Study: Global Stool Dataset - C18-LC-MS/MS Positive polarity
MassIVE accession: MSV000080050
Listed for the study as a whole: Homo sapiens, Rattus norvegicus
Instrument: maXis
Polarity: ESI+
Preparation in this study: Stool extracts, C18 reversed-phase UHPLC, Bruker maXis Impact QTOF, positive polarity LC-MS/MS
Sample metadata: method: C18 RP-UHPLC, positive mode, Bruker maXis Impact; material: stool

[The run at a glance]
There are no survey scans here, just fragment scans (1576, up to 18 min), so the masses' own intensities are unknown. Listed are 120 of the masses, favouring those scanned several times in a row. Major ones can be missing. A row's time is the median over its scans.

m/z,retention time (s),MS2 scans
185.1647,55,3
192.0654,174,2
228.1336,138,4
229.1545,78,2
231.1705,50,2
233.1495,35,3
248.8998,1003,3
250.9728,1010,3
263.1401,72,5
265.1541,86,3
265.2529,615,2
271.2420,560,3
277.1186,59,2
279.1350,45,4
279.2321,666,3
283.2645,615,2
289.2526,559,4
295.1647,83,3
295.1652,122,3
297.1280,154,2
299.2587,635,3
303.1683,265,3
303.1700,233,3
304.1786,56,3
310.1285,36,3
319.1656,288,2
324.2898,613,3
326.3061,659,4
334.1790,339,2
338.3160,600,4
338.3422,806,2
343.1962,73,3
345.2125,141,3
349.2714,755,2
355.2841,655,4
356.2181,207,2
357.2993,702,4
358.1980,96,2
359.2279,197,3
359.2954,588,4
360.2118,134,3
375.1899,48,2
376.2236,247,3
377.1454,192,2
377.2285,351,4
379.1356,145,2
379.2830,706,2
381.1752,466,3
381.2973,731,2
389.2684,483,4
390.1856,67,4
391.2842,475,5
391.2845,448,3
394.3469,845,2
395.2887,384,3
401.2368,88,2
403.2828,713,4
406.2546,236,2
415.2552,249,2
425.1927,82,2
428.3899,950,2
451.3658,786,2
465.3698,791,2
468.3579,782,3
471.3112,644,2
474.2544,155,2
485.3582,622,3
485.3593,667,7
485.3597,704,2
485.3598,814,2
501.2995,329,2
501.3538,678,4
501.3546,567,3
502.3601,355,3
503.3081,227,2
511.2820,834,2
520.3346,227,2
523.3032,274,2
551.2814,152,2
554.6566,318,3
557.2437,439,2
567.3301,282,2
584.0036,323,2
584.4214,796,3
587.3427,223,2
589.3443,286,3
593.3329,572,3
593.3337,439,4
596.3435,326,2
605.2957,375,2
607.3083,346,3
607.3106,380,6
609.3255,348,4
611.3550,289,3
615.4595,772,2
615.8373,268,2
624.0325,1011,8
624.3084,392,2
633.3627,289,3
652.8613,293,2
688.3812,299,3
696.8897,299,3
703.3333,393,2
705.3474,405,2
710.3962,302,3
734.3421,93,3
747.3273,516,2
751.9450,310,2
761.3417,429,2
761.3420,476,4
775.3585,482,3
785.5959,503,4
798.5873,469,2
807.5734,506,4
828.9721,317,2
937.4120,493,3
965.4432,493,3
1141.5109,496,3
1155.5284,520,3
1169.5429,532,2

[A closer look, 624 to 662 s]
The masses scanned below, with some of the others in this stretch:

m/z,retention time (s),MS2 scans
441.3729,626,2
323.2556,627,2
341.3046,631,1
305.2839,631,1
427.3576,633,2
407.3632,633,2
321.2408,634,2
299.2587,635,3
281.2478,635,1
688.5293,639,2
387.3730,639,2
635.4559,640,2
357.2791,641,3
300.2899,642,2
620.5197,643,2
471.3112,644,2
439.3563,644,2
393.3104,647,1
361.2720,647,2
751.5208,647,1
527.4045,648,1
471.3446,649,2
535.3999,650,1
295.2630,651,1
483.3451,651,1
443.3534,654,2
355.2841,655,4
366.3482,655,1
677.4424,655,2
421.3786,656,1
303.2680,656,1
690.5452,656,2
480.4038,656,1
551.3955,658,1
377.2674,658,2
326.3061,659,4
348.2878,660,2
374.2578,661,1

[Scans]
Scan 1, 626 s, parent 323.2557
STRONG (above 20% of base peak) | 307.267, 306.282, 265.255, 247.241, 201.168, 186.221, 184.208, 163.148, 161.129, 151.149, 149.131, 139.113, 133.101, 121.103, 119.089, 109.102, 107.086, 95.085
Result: Best ion formula, uncertain: C20H35O3+. This scan alone may not settle the call. Much of the strong signal is not assigned to this ion.

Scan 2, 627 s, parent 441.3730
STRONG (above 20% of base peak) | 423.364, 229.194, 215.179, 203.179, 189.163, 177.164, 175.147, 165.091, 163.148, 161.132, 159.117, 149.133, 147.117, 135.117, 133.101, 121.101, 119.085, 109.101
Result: Level 2: Soyaspongenol C | C30H48O2 | [M+H]+ | CC1(C)C=CC2(C)CCC3(C)C(=CCC4C5(C)CCC(O)C(C)(CO)C5CCC43C)C2C1.
Peak assignments: 423.364 C30H47O+ loss of H2O | 229.194 C17H25+ | 215.179 C16H23+ | 203.179 C15H23+ | 189.163 C14H21+ | 177.164 C13H21+ | 175.147 C13H19+ | 163.148 C12H19+ | 161.132 C12H17+ | 159.117 C12H15+ | 149.133 C11H17+ | 147.117 C11H15+ | 135.117 C10H15+ | 133.101 C10H13+ | 121.101 C9H13+ | 119.085 C9H11+ | 109.101 C8H13+

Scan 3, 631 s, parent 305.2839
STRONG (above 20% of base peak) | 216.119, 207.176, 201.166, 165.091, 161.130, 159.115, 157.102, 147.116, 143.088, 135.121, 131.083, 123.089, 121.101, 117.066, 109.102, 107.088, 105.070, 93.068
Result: Best ion formula, uncertain: C21H37O+.

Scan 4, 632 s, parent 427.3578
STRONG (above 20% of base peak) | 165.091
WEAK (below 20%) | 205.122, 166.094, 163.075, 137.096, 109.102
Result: Likely formula C29H46O2 ([M+H]+, ion C29H47O2+). Confidence 0.75.
Peak assignments: 205.122 C13H17O2+ | 165.091 C10H13O2+ | 137.096 C9H13O+

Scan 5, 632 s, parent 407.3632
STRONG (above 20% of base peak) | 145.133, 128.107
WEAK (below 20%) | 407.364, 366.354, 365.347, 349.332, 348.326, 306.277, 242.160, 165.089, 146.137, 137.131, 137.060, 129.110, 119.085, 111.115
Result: Likely formula C25H46N2O2 ([M+H]+, ion C25H47N2O2+). Confidence 0.87.
Peak assignments: 407.364 C25H47N2O2+ (precursor) | 348.326 C23H42NO+ loss of C2H5NO | 145.133 C7H17N2O+ | 137.060 C8H9O2+ | 128.107 C7H14NO+

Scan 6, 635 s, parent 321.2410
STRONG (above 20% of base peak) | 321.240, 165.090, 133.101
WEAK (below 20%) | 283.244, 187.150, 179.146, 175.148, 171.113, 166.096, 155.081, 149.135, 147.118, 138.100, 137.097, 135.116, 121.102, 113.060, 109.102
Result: Best ion formula, uncertain: C18H34NaO3+. Another ion of the same compound would help confirm this.

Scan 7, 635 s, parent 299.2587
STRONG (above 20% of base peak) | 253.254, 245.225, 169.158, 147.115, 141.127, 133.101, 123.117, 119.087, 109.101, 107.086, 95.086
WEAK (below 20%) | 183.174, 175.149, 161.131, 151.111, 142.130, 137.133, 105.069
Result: Best ion formula, uncertain: C18H35O3+. Confidence 0.90.
Peak assignments: 245.225 C18H29+ loss of 3 H2O | 183.174 C12H23O+ loss of C6H12O2 | 169.158 C11H21O+ loss of C7H14O2 | 161.131 C12H17+ | 151.111 C10H15O+ | 141.127 C9H17O+ loss of C9H18O2 | 137.133 C10H17+ loss of C8H18O3 | 133.101 C10H13+ | 123.117 C9H15+ loss of C9H20O3 | 109.101 C8H13+ loss of C10H22O3 | 107.086 C8H11+ | 105.069 C8H9+ | 95.086 C7H11+

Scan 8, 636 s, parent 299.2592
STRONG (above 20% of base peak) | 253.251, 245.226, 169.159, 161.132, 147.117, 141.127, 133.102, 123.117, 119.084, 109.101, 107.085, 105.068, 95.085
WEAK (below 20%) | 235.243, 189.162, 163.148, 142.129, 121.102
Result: [M+H]+ of C18H34O3; best candidate, uncertain: 10-Oxooctadecanoic acid, CCCCCCCCC(=O)CCCCCCCCC(=O)O. Confidence 0.63.
Peak assignments: 253.251 C17H33O+ loss of CH2O2 | 245.226 C18H29+ loss of 3 H2O | 235.243 C17H31+ loss of CH2O2 + H2O | 169.159 C11H21O+ loss of C7H14O2 | 163.148 C12H19+ | 161.132 C12H17+ | 147.117 C11H15+ | 141.127 C9H17O+ loss of C9H18O2 | 123.117 C9H15+ loss of C9H20O3 | 109.101 C8H13+ loss of C10H22O3 | 107.085 C8H11+ | 95.085 C7H11+
Structure candidates for C18H34O3 [M+H]+, most likely first: 10-Oxooctadecanoic acid, CCCCCCCCC(=O)CCCCCCCCC(=O)O, p=63% | FA 18:1+1O, CCCCCCCCC1OC1CCCCCCCC(=O)O, p=4% | other, p=33%

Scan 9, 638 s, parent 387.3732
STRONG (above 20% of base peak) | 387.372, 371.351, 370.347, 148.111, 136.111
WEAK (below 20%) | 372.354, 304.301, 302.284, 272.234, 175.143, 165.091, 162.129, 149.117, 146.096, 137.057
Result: Composition C26H47N2+; not identified further. Confidence 0.92.
Peak assignments: 387.372 C26H47N2+ (precursor) | 370.347 C26H44N+ loss of NH3 | 304.301 C21H38N+ loss of C5H9N | 302.284 C21H36N+ loss of C5H11N | 148.111 C10H14N+ | 136.111 C9H14N+

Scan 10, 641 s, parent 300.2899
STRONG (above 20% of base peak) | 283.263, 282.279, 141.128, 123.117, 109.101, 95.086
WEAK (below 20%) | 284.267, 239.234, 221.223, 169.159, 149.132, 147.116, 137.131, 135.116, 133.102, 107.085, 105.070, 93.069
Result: Composition C18H38NO2+; not identified further. Confidence 1.00.
Peak assignments: 283.263 C18H35O2+ loss of NH3 | 282.279 C18H36NO+ loss of H2O | 169.159 C11H21O+ loss of C7H17NO | 149.132 C11H17+ | 147.116 C11H15+ | 141.128 C9H17O+ loss of C9H21NO | 135.116 C10H15+ | 123.117 C9H15+ | 109.101 C8H13+ | 107.085 C8H11+ | 105.070 C8H9+ | 95.086 C7H11+ | 93.069 C7H9+

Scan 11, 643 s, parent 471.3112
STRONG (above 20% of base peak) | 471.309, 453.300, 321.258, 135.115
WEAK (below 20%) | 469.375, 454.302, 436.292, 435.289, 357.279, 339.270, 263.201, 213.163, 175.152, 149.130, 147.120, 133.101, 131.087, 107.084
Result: Best ion formula, uncertain: C29H43O5+.

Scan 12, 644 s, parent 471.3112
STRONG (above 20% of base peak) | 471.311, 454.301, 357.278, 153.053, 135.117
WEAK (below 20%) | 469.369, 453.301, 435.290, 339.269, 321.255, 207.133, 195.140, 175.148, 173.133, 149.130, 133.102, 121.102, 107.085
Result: Best ion formula, uncertain: C29H43O5+.

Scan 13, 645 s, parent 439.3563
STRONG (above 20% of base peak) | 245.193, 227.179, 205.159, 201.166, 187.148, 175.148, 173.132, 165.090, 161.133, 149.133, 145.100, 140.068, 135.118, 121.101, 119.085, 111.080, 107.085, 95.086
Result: Composition C30H47O2+; not identified further. Confidence 0.99.
Peak assignments: 227.179 C17H23+ | 205.159 C14H21O+ | 187.148 C14H19+ | 175.148 C13H19+ | 173.132 C13H17+ | 165.090 C10H13O2+ | 161.133 C12H17+ | 149.133 C11H17+ | 121.101 C9H13+ | 119.085 C9H11+ | 111.080 C7H11O+ | 107.085 C8H11+ | 95.086 C7H11+

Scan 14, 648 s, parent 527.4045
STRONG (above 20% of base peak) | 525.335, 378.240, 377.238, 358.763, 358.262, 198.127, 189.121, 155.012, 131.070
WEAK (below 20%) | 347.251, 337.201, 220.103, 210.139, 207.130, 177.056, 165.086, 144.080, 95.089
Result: By mass alone: 144.080 C10H10N+, 131.070 C6H11O3+.

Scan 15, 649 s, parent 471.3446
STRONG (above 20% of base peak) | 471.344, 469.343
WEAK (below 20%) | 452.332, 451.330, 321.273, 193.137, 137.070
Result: Best ion formula, uncertain: C30H47O4+. This scan alone may not settle the call. Much of the strong signal is not assigned to this ion.

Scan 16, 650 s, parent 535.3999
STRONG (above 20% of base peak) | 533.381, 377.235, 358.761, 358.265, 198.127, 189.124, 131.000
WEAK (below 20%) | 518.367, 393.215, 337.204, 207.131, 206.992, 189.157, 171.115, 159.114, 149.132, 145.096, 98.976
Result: By mass alone: 149.132 C11H17+, 145.096 C6H13N2O2+.

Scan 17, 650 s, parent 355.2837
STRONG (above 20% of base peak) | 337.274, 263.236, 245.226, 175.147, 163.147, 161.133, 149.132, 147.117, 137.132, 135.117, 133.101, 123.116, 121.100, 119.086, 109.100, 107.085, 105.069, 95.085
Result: Likely formula C21H38O4 ([M+H]+, ion C21H39O4+). Confidence 0.91.
Peak assignments: 337.274 C21H37O3+ loss of H2O | 263.236 C18H31O+ loss of C3H8O3 | 245.226 C18H29+ | 175.147 C13H19+ | 163.147 C12H19+ loss of C9H20O4 | 161.133 C12H17+ | 149.132 C11H17+ | 147.117 C11H15+ | 137.132 C10H17+ | 135.117 C10H15+ | 133.101 C10H13+ | 123.116 C9H15+ | 121.100 C9H13+ | 119.086 C9H11+ | 109.100 C8H13+ | 107.085 C8H11+ | 105.069 C8H9+ | 95.085 C7H11+

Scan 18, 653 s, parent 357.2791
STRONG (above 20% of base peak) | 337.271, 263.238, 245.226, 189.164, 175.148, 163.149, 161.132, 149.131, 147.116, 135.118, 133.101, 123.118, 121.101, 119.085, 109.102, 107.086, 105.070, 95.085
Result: Composition C24H37O2+; not identified further. Confidence 0.99.
Peak assignments: 263.238 C18H31O+ loss of C6H6O | 245.226 C18H29+ loss of C6H8O2 | 189.164 C14H21+ loss of C10H16O2 | 175.148 C13H19+ loss of C11H18O2 | 163.149 C12H19+ loss of C12H18O2 | 161.132 C12H17+ loss of C12H20O2 | 149.131 C11H17+ | 147.116 C11H15+ | 135.118 C10H15+ | 133.101 C10H13+ | 121.101 C9H13+ | 119.085 C9H11+ | 109.102 C8H13+ | 107.086 C8H11+ | 105.070 C8H9+ | 95.085 C7H11+

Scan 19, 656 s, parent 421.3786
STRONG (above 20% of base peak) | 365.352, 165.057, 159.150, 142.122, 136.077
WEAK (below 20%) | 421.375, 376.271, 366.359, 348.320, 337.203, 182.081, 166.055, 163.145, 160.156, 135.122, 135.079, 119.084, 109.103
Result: Best ion formula, uncertain: C26H49N2O2+. Confidence 0.55.
Peak assignments: 421.375 C26H49N2O2+ (precursor) | 365.352 C23H45N2O+ loss of C3H4O | 159.150 C8H19N2O+ | 142.122 C8H16NO+ | 119.084 C9H11+

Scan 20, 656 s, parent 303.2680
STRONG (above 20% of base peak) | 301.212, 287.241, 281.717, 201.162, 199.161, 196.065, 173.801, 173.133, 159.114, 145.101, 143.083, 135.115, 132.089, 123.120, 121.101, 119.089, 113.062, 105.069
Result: Best ion formula, uncertain: C21H35O+. Much of the strong signal is not assigned to this ion.

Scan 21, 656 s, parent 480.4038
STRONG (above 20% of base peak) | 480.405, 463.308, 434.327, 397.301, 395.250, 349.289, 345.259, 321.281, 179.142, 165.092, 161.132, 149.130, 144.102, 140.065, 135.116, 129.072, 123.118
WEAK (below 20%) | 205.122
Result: By mass alone: 161.132 C12H17+, 144.102 C7H14NO2+.

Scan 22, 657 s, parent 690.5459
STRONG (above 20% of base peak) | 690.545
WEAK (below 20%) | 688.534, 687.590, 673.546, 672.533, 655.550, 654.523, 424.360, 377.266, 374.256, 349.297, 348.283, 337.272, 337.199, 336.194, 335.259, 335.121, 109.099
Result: Neutral losses: H2O to 672.533, 2 H2O to 654.523.

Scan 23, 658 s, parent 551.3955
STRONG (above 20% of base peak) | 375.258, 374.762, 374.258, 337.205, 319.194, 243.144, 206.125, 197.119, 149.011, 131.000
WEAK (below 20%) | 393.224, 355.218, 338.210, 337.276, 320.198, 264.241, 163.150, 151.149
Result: No confident match or formula.

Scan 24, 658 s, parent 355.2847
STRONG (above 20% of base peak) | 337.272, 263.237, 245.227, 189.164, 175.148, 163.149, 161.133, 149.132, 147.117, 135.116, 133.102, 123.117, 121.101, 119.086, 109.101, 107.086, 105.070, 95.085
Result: Likely formula C21H38O4 ([M+H]+, ion C21H39O4+). Confidence 0.91.
Peak assignments: 337.272 C21H37O3+ loss of H2O | 263.237 C18H31O+ loss of C3H8O3 | 245.227 C18H29+ | 189.164 C14H21+ | 175.148 C13H19+ | 163.149 C12H19+ loss of C9H20O4 | 161.133 C12H17+ | 149.132 C11H17+ | 147.117 C11H15+ | 135.116 C10H15+ | 133.102 C10H13+ | 123.117 C9H15+ | 121.101 C9H13+ | 119.086 C9H11+ | 109.101 C8H13+ | 107.086 C8H11+ | 105.070 C8H9+ | 95.085 C7H11+

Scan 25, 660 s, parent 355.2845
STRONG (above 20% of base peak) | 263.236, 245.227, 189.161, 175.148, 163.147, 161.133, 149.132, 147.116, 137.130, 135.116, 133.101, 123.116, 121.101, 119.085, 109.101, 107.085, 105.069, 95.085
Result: Likely formula C21H38O4 ([M+H]+, ion C21H39O4+). Confidence 0.99. Likely class: Fatty Acyls.
Peak assignments: 263.236 C18H31O+ loss of C3H8O3 | 245.227 C18H29+ | 175.148 C13H19+ | 163.147 C12H19+ loss of C9H20O4 | 161.133 C12H17+ | 149.132 C11H17+ | 147.116 C11H15+ | 135.116 C10H15+ | 133.101 C10H13+ | 123.116 C9H15+ | 121.101 C9H13+ | 119.085 C9H11+ | 109.101 C8H13+ | 107.085 C8H11+ | 105.069 C8H9+ | 95.085 C7H11+

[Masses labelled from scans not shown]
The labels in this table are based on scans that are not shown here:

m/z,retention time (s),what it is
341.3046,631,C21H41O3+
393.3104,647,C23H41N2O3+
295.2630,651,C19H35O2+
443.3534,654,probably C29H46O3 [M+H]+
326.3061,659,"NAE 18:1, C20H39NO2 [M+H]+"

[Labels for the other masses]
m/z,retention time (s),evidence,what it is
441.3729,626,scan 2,"putatively Soyaspongenol C, C30H48O2 [M+H]+"
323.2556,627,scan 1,tentatively C20H35O3+ (the spectrum may be mixed)
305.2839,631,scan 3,tentatively C21H37O+
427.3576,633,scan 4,probably C29H46O2 [M+H]+
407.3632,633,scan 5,probably C25H46N2O2 [M+H]+
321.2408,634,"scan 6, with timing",probably [M+Na]+ of the molecule that gives 299.2587 (tentatively 10-Oxooctadecanoic acid)
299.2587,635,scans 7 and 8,"tentatively 10-Oxooctadecanoic acid, C18H34O3 [M+H]+"
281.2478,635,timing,probably [M+H-H2O]+ of the molecule that gives 299.2587 (tentatively 10-Oxooctadecanoic acid)
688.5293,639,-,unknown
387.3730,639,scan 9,C26H47N2+
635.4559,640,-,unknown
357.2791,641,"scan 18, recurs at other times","C24H37O2+ (perhaps background, or a peak's tail)"
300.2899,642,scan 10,C18H38NO2+
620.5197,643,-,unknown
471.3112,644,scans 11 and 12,tentatively C29H43O5+
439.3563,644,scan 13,C30H47O2+
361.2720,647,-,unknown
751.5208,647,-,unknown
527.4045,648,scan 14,unknown
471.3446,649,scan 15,tentatively C30H47O4+ (the spectrum may be mixed)
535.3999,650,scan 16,unknown
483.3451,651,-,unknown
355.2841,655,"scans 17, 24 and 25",probably C21H38O4 [M+H]+
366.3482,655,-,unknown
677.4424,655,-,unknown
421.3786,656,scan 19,tentatively C26H49N2O2+
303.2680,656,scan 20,tentatively C21H35O+ (the spectrum may be mixed)
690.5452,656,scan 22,unknown
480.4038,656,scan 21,unknown
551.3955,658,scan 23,unknown
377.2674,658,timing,probably [M+Na]+ of the molecule that gives 355.2841 (C21H38O4)
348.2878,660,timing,probably [M+Na]+ of the molecule that gives 326.3061 (NAE 18:1)
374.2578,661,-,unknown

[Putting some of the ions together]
- At 635 s, 3 masses probably come from one molecule, tentatively 10-Oxooctadecanoic acid (C18H34O3): 299.2587 [M+H]+, 321.2408 [M+Na]+ and 281.2478 [M+H-H2O]+.
- At 655 s, 2 masses probably come from one molecule, C21H38O4: 355.2841 [M+H]+ and 377.2674 [M+Na]+.
- At 659 s, 2 masses probably come from one molecule, NAE 18:1 (C20H39NO2): 326.3061 [M+H]+ and 348.2878 [M+Na]+.